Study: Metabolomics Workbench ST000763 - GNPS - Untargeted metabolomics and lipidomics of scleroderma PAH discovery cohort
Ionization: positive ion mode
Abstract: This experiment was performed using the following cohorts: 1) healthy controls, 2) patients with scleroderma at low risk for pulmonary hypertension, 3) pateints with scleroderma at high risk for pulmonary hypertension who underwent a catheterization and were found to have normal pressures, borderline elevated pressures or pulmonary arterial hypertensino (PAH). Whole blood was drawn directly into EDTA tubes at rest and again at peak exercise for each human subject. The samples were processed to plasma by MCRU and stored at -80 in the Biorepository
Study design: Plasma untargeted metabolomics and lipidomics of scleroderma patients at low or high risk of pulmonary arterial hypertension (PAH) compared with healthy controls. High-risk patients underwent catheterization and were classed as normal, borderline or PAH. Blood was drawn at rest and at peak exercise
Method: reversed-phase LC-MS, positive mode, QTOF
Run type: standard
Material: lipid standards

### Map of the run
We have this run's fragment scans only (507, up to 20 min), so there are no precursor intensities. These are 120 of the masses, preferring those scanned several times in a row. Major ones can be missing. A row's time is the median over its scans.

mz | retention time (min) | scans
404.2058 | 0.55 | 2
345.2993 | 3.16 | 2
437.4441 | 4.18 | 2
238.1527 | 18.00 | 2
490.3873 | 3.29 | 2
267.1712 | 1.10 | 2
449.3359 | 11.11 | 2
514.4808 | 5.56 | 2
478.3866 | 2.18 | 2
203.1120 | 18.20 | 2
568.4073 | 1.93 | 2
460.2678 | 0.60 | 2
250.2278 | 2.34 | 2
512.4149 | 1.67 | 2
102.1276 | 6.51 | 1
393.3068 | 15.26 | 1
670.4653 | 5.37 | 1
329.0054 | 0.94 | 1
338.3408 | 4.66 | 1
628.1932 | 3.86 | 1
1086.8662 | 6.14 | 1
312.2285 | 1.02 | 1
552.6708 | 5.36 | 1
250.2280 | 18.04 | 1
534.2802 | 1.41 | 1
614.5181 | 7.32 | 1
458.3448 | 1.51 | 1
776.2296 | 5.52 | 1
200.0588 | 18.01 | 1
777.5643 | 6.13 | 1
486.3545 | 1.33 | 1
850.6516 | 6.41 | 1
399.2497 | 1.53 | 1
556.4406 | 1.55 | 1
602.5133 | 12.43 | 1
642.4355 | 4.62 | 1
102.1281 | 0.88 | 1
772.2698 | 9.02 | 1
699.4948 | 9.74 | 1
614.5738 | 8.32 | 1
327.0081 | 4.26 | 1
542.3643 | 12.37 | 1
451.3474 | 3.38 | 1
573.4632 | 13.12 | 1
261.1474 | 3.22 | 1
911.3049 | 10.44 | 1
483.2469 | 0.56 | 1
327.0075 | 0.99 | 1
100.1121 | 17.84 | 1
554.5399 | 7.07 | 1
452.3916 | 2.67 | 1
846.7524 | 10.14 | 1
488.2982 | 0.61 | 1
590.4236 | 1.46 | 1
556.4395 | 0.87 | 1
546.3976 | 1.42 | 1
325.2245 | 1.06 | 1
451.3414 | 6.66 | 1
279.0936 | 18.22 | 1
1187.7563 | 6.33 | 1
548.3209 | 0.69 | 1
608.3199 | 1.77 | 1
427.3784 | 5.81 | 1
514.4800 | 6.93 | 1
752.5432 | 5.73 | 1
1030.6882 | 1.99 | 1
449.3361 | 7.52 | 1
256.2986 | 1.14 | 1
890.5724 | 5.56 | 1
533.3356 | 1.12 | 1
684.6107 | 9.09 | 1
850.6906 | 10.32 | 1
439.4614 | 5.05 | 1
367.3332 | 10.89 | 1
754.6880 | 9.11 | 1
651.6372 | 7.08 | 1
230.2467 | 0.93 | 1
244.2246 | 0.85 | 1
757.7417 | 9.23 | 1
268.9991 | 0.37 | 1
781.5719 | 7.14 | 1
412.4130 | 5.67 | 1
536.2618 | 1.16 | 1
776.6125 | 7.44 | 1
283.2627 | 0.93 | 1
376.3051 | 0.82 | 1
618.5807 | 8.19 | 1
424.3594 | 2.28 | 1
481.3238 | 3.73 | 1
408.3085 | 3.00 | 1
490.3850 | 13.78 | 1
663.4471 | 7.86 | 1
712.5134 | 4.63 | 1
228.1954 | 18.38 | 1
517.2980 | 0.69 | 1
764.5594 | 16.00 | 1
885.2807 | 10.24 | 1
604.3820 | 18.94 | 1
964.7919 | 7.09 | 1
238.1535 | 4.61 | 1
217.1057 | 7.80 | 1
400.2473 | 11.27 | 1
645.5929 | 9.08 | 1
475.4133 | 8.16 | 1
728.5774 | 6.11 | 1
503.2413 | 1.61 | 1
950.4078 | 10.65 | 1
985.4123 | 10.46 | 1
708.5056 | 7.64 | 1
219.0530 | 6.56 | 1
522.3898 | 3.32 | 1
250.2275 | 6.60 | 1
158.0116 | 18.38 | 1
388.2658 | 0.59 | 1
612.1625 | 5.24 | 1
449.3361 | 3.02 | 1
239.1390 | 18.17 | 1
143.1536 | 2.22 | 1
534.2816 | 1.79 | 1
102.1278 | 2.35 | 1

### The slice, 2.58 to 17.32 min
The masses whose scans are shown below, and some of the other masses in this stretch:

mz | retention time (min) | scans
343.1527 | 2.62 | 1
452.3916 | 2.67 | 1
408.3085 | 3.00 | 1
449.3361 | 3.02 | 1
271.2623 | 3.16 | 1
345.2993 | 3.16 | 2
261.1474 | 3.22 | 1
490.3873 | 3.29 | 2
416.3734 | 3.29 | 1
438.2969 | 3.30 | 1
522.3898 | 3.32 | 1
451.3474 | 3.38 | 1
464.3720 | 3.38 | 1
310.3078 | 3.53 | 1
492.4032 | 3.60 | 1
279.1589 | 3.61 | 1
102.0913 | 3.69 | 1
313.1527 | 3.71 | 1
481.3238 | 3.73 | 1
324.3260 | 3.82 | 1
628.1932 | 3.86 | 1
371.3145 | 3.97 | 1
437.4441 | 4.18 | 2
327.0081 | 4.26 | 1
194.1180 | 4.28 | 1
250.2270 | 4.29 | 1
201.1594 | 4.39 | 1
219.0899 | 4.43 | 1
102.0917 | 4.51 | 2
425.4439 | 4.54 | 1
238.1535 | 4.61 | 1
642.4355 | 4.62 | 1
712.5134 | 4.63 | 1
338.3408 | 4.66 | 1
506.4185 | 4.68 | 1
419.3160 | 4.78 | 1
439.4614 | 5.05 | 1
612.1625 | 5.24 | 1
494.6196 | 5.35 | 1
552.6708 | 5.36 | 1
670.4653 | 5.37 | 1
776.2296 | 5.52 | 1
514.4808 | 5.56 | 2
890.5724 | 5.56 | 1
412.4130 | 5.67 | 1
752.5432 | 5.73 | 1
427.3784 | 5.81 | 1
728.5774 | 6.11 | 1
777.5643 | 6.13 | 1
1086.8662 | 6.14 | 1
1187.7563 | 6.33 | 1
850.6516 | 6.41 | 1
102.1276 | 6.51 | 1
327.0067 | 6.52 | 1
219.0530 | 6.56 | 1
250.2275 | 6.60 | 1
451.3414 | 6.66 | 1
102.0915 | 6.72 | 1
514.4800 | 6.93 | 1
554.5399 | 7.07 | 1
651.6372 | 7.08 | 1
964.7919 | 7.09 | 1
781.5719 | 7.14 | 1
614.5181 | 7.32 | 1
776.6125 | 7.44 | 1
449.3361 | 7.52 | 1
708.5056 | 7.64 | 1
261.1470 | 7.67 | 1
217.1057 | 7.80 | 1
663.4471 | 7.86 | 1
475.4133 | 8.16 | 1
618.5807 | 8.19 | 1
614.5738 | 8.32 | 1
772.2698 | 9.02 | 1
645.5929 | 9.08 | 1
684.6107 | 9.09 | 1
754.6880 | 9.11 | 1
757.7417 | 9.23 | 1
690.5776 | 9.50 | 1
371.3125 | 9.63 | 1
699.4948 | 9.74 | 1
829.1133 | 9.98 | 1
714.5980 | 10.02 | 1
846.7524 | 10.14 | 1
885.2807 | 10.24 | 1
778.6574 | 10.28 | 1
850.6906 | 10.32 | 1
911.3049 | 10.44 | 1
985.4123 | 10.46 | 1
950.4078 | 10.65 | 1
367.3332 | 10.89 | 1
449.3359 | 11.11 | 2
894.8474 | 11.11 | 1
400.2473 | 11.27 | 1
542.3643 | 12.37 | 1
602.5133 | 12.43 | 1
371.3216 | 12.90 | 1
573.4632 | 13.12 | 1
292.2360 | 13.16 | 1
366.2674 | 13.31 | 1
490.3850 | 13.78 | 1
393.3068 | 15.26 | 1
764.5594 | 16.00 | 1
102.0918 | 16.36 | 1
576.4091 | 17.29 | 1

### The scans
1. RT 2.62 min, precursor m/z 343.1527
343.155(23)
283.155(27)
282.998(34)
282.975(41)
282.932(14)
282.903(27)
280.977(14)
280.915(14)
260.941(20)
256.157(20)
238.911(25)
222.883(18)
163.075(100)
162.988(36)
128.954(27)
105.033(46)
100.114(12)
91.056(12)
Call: [M+H]+ of C20H22O5; best candidate, uncertain: Di(propylene glycol) dibenzoate, CC(COCC(C)OC(=O)c1ccccc1)OC(=O)c1ccccc1.

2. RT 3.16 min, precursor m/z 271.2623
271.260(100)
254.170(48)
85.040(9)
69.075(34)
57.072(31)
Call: Ion formula probably C17H35O2+.

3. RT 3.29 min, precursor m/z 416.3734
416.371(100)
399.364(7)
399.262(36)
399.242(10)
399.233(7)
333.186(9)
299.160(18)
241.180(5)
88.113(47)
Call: Ion formula probably C24H50NO4+.

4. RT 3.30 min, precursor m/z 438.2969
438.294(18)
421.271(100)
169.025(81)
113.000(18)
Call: Losses from the precursor: NH3 to 421.271. Tentative formulas, best first: C21H45NO6P+, score 0.70; C26H41NNaO3+, score 0.08. If C21H45NO6P+: fragments: 421.271 C21H42O6P+, 169.025 C4H10O5P+, 113.000 CH6O4P+.

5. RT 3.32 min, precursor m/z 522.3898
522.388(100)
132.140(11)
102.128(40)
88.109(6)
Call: Ion formula probably C27H57NO6P+.
Annotated peaks: 522.388: precursor; 132.140: C7H18NO+; 102.128: C6H16N+

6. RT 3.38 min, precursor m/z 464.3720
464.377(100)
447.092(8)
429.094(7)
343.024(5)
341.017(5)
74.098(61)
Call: Ion formula probably C28H50NO4+. This scan alone may not settle the call.

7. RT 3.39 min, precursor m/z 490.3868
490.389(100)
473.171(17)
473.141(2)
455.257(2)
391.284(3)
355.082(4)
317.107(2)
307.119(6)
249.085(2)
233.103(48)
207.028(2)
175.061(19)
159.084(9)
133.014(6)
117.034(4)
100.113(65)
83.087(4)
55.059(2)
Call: Ion formula probably C30H52NO4+.
Annotated peaks: 490.389: precursor; 391.284: C24H39O4+ (C6H13N lost); 117.034: C8H5O+; 100.113: C6H14N+

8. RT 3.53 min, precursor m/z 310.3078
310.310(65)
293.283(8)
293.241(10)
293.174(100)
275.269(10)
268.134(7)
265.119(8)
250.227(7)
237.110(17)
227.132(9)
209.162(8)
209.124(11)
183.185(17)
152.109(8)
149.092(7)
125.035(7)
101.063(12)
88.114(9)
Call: Ion formula probably C20H40NO+. This scan alone may not settle the call.

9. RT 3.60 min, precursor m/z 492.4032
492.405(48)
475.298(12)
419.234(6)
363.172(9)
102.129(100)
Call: Ion formula probably C28H55NNaO4+. Another ion of the same compound would help confirm this.
Annotated peaks: 492.405: precursor; 102.129: C6H16N+

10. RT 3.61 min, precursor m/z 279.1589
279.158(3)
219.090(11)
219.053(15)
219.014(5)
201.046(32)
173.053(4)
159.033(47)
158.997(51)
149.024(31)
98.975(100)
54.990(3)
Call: Ion formula probably C16H23O4+. May be an in-source fragment. Much of the strong signal is not assigned to this ion.

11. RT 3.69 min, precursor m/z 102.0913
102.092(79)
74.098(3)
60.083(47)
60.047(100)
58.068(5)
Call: Ion formula probably C5H12NO+.

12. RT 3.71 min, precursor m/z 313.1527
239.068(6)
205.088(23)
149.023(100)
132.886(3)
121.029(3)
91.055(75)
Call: Tentative formulas, best first: C18H21N2O3+, score 0.61. If right, neutral C18H20N2O3, [M+H]+. If C18H21N2O3+: assigned ions: 149.023 C8H5O3+, 91.055 C7H7+.

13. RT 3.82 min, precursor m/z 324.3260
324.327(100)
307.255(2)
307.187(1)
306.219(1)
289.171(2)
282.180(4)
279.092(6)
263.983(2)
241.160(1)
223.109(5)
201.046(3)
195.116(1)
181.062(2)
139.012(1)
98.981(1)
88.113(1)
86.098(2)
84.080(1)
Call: Ion formula probably C21H42NO+. Another ion of the same compound would help confirm this.

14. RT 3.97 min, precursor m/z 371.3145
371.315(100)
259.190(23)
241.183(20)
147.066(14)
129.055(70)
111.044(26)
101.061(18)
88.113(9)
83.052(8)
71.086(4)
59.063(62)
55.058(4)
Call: [M+H]+ of C22H42O4; best candidate, uncertain: Di(2-ethylhexyl) adipate, CCCCC(CC)COC(=O)CCCCC(=O)OCC(CC)CCCC. Class: Fatty Acyls.
Annotated peaks: 371.315: precursor; 259.190: C14H27O4+ (C8H16 lost); 147.066: C6H11O4+; 129.055: C6H9O3+; 111.044: C6H7O2+; 101.061: C5H9O2+; 71.086: C5H11+
Ranked candidates for C22H42O4 [M+H]+: 57% Di(2-ethylhexyl) adipate, CCCCC(CC)COC(=O)CCCCC(=O)OCC(CC)CCCC; 12% Dioctyl adipate, CCCCCCCCOC(=O)CCCCC(=O)OCCCCCCCC; 4% bis(6-methylheptyl) hexanedioate, CC(C)CCCCCOC(=O)CCCCC(=O)OCCCCCC(C)C; 27% something else

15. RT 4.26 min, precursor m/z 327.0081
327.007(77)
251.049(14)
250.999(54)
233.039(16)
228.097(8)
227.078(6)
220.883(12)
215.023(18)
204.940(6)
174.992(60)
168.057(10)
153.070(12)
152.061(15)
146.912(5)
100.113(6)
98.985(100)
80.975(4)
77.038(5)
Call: Likely formula C9H18Cl3O4P ([M+H]+, ion C9H19Cl3O4P+).

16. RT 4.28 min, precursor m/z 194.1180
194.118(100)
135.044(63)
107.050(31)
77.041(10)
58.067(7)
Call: Tentatively (4-carboxyphenyl)methyl-trimethylazanium, C[N+](C)(C)Cc1ccc(C(=O)O)cc1 or a related isomer (C11H16NO2, [M]+).
Annotated peaks: 194.118: precursor; 135.044: C8H7O2+ (C3H9N lost); 107.050: C7H7O+ (C4H9NO lost)
Ranked candidates for C11H16NO2 [M]+: 34% (4-carboxyphenyl)methyl-trimethylazanium, C[N+](C)(C)Cc1ccc(C(=O)O)cc1; 6% (3-carboxyphenyl)methyl-trimethylazanium, C[N+](C)(C)Cc1cccc(C(=O)O)c1; 60% something else

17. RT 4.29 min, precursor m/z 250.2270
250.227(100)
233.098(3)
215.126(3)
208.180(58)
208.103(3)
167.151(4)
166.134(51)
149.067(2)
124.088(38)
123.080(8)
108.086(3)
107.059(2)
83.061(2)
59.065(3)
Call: Likely formula C15H27N3 ([M+H]+, ion C15H28N3+).
Annotated peaks: 250.227: precursor; 208.180: C12H22N3+ (C3H6 lost); 166.134: C9H16N3+ (C6H12 lost); 124.088: C6H10N3+ (C9H18 lost)

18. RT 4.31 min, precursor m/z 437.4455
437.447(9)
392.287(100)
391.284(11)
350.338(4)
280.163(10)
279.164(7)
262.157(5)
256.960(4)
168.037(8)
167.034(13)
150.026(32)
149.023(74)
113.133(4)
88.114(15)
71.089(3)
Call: Ion formula probably C28H57N2O+. This scan alone may not settle the call. Much of the strong signal is not assigned to this ion.

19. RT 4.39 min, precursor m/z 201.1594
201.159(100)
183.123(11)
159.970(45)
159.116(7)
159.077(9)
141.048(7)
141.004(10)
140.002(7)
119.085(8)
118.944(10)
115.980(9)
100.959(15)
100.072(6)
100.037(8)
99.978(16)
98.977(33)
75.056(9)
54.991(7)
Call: By mass alone: 75.056 C2H7N2O+.

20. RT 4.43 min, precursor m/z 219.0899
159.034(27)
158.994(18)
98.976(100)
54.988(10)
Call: Likely metal adduct ion.

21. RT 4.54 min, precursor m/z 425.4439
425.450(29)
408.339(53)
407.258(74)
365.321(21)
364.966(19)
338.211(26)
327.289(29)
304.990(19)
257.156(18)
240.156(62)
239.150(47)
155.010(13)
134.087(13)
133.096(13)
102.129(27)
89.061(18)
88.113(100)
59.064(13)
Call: By mass alone: 89.061 C4H9O2+, 88.113 C5H14N+.

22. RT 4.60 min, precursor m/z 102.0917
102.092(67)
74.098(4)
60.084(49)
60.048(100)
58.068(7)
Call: Ion formula probably C5H12NO+.

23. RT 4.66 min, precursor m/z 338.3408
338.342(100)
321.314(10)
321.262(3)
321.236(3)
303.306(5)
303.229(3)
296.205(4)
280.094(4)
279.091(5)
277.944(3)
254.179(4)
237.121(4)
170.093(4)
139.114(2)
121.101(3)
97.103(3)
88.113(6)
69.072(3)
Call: Ion formula probably C22H44NO+.

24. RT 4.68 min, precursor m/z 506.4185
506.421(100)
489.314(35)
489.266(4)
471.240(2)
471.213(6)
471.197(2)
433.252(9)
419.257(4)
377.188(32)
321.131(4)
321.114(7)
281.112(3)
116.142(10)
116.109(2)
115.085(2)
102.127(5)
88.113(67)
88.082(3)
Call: By mass alone: 116.142 C7H18N+, 102.127 C6H16N+, 88.113 C5H14N+.

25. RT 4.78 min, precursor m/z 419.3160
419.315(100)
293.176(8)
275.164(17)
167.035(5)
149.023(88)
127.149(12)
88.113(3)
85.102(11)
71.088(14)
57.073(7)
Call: [M+H]+ of C26H42O4; probably Diisononyl phthalate, CC(C)CCCCCCOC(=O)c1ccccc1C(=O)OCCCCCCC(C)C or a near isomer. Class: Benzene and substituted derivatives.
Annotated peaks: 419.315: precursor; 293.176: C17H25O4+ (C9H18 lost); 275.164: C17H23O3+ (C9H20O lost); 167.035: C8H7O4+; 149.023: C8H5O3+; 127.149: C9H19+; 85.102: C6H13+

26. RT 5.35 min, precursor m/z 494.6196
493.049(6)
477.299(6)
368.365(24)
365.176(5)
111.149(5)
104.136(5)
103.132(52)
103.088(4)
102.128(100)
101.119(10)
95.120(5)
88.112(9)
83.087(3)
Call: By mass alone: 102.128 C6H16N+, 88.112 C5H14N+.

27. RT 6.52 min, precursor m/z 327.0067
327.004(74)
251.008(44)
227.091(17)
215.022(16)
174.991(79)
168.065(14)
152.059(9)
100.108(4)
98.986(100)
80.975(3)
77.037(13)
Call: [M+H]+ of C9H18Cl3O4P; best candidate, uncertain: Tris(1-chloro-2-propyl)phosphate, CC(CCl)OP(=O)(OC(C)CCl)OC(C)CCl.

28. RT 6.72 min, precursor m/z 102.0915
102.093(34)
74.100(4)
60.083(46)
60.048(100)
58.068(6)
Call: Ion formula probably C5H12NO+.

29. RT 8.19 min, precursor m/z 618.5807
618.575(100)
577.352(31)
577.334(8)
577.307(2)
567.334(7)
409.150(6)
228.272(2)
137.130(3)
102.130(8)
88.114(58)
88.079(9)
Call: The ion is C38H77NNaO3+. Another ion of the same compound would help confirm this.

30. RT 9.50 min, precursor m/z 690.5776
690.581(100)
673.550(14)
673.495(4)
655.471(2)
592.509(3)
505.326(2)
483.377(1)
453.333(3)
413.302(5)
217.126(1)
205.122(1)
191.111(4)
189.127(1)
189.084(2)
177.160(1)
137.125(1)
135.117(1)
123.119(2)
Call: Losses from the precursor: NH3 to 673.550. By mass alone: 135.117 C10H15+.

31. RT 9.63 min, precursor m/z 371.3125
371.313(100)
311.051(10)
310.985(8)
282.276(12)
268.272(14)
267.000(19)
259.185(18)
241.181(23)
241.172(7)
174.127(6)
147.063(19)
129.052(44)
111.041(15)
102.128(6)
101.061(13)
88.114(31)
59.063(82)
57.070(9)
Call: The ion is C22H43O4+. This scan alone may not settle the call.

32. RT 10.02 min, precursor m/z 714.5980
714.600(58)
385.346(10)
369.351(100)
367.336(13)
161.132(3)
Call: Tentative formulas, best first: C45H80NO5+, score 0.42; C40H80N3O7+, score 0.24.

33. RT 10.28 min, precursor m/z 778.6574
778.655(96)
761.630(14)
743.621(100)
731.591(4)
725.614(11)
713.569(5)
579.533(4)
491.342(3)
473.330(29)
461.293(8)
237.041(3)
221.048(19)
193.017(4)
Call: Losses from the precursor: NH3 to 761.630, H2O + NH3 to 743.621.

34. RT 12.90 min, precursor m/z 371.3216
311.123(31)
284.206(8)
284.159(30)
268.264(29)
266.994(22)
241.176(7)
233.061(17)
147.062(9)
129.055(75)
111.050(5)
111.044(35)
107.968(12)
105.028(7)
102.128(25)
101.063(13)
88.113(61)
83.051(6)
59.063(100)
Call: By mass alone: 102.128 C6H16N+, 88.113 C5H14N+.

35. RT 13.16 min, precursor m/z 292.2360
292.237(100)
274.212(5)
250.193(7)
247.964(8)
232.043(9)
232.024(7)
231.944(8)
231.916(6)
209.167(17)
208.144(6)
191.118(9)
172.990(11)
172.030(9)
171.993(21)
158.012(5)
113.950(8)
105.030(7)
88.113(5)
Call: By mass alone: 88.113 C5H14N+.

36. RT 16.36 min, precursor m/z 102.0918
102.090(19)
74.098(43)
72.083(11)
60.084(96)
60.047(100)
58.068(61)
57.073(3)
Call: Ion formula probably C5H12NO+.

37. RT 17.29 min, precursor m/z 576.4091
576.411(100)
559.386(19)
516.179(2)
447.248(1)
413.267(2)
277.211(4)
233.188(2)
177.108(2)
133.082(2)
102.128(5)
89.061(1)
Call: Ion formula probably C30H58NO9+. This spectrum alone may not be enough to confirm it.
Annotated peaks: 576.411: precursor; 559.386: C30H55O9+ (NH3 lost)

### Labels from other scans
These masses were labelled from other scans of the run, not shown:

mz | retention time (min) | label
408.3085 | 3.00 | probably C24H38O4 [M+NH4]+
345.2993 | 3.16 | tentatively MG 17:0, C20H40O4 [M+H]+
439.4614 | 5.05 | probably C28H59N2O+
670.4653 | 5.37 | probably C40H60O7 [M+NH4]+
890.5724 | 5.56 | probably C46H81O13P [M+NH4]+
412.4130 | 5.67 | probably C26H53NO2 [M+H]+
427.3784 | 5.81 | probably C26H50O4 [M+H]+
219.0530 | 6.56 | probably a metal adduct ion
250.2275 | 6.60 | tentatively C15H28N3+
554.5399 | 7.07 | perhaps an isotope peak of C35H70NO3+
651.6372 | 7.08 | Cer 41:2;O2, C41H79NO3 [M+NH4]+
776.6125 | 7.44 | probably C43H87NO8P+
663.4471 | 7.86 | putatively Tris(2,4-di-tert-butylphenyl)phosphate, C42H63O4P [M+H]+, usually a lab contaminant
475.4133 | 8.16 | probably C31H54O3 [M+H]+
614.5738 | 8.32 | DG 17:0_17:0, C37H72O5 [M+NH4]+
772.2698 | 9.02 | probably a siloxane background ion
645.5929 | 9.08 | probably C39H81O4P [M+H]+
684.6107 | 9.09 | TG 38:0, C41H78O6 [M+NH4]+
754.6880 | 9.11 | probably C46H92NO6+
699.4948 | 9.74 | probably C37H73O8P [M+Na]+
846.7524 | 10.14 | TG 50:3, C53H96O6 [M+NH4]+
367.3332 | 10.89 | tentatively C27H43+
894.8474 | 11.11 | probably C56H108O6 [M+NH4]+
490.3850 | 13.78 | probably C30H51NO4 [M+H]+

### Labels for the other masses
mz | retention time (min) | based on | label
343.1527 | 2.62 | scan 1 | tentatively Di(propylene glycol) dibenzoate, C20H22O5 [M+H]+, usually a lab contaminant
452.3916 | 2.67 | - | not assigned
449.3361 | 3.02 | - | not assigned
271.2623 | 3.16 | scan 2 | tentatively C17H35O2+
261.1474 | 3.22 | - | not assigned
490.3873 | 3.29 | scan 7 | tentatively C30H52NO4+
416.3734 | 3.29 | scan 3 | tentatively C24H50NO4+
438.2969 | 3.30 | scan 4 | not assigned
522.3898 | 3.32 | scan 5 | tentatively C27H57NO6P+
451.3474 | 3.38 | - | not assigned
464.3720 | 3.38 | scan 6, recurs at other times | tentatively C28H50NO4+ (perhaps background, or a peak's tail)
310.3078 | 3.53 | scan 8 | tentatively C20H40NO+
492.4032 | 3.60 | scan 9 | tentatively C28H55NNaO4+
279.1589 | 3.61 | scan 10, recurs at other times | tentatively C16H23O4+ (the spectrum may be mixed) (perhaps background, or a peak's tail)
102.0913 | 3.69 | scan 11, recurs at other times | tentatively C5H12NO+ (perhaps background, or a peak's tail)
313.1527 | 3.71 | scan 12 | not assigned
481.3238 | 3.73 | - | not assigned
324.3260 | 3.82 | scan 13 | tentatively C21H42NO+
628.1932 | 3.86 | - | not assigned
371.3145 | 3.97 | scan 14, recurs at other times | tentatively Di(2-ethylhexyl) adipate, C22H42O4 [M+H]+, usually a lab contaminant (perhaps background, or a peak's tail)
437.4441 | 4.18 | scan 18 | tentatively C28H57N2O+ (the spectrum may be mixed)
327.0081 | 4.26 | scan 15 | probably C9H18Cl3O4P [M+H]+
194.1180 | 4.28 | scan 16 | tentatively (4-carboxyphenyl)methyl-trimethylazanium or an isomer, C11H16NO2 [M]+, usually a lab contaminant
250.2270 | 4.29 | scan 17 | probably C15H27N3 [M+H]+
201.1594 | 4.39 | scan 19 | not assigned
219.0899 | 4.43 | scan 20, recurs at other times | probably a metal adduct ion (perhaps background, or a peak's tail)
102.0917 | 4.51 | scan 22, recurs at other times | tentatively C5H12NO+ (perhaps background, or a peak's tail)
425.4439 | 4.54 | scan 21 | not assigned
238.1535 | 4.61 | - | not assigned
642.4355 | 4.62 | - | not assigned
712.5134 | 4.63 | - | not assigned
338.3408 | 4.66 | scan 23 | tentatively C22H44NO+
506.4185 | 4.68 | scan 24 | not assigned
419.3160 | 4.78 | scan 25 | likely Diisononyl phthalate or an isomer, C26H42O4 [M+H]+, usually a lab contaminant
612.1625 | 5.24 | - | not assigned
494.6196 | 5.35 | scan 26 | not assigned
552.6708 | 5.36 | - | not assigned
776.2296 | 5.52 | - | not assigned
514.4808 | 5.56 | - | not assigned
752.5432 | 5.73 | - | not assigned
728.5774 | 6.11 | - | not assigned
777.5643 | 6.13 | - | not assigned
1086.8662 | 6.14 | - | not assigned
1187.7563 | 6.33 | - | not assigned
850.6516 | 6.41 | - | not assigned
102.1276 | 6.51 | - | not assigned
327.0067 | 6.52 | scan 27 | tentatively Tris(1-chloro-2-propyl)phosphate, C9H18Cl3O4P [M+H]+, usually a lab contaminant
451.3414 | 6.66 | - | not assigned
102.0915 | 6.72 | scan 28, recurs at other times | tentatively C5H12NO+ (perhaps background, or a peak's tail)
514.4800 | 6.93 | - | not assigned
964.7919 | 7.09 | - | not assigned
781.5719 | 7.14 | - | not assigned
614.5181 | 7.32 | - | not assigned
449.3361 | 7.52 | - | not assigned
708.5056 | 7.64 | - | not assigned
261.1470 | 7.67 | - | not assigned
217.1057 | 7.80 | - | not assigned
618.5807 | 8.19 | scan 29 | probably C38H77NNaO3+
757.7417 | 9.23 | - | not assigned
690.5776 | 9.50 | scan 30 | not assigned
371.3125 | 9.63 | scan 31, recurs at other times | probably C22H43O4+ (perhaps background, or a peak's tail)
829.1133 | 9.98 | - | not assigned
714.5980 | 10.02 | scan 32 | not assigned
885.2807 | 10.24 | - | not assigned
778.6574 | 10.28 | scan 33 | not assigned
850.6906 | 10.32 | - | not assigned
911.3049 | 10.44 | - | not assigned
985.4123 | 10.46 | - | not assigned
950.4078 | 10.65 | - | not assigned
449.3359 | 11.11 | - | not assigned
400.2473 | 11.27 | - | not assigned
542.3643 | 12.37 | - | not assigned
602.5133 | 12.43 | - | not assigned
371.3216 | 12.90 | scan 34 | not assigned
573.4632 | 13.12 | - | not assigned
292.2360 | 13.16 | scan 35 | not assigned
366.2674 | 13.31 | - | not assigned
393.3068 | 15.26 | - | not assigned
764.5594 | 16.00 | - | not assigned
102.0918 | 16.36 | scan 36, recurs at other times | tentatively C5H12NO+ (perhaps background, or a peak's tail)
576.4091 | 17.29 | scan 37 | tentatively C30H58NO9+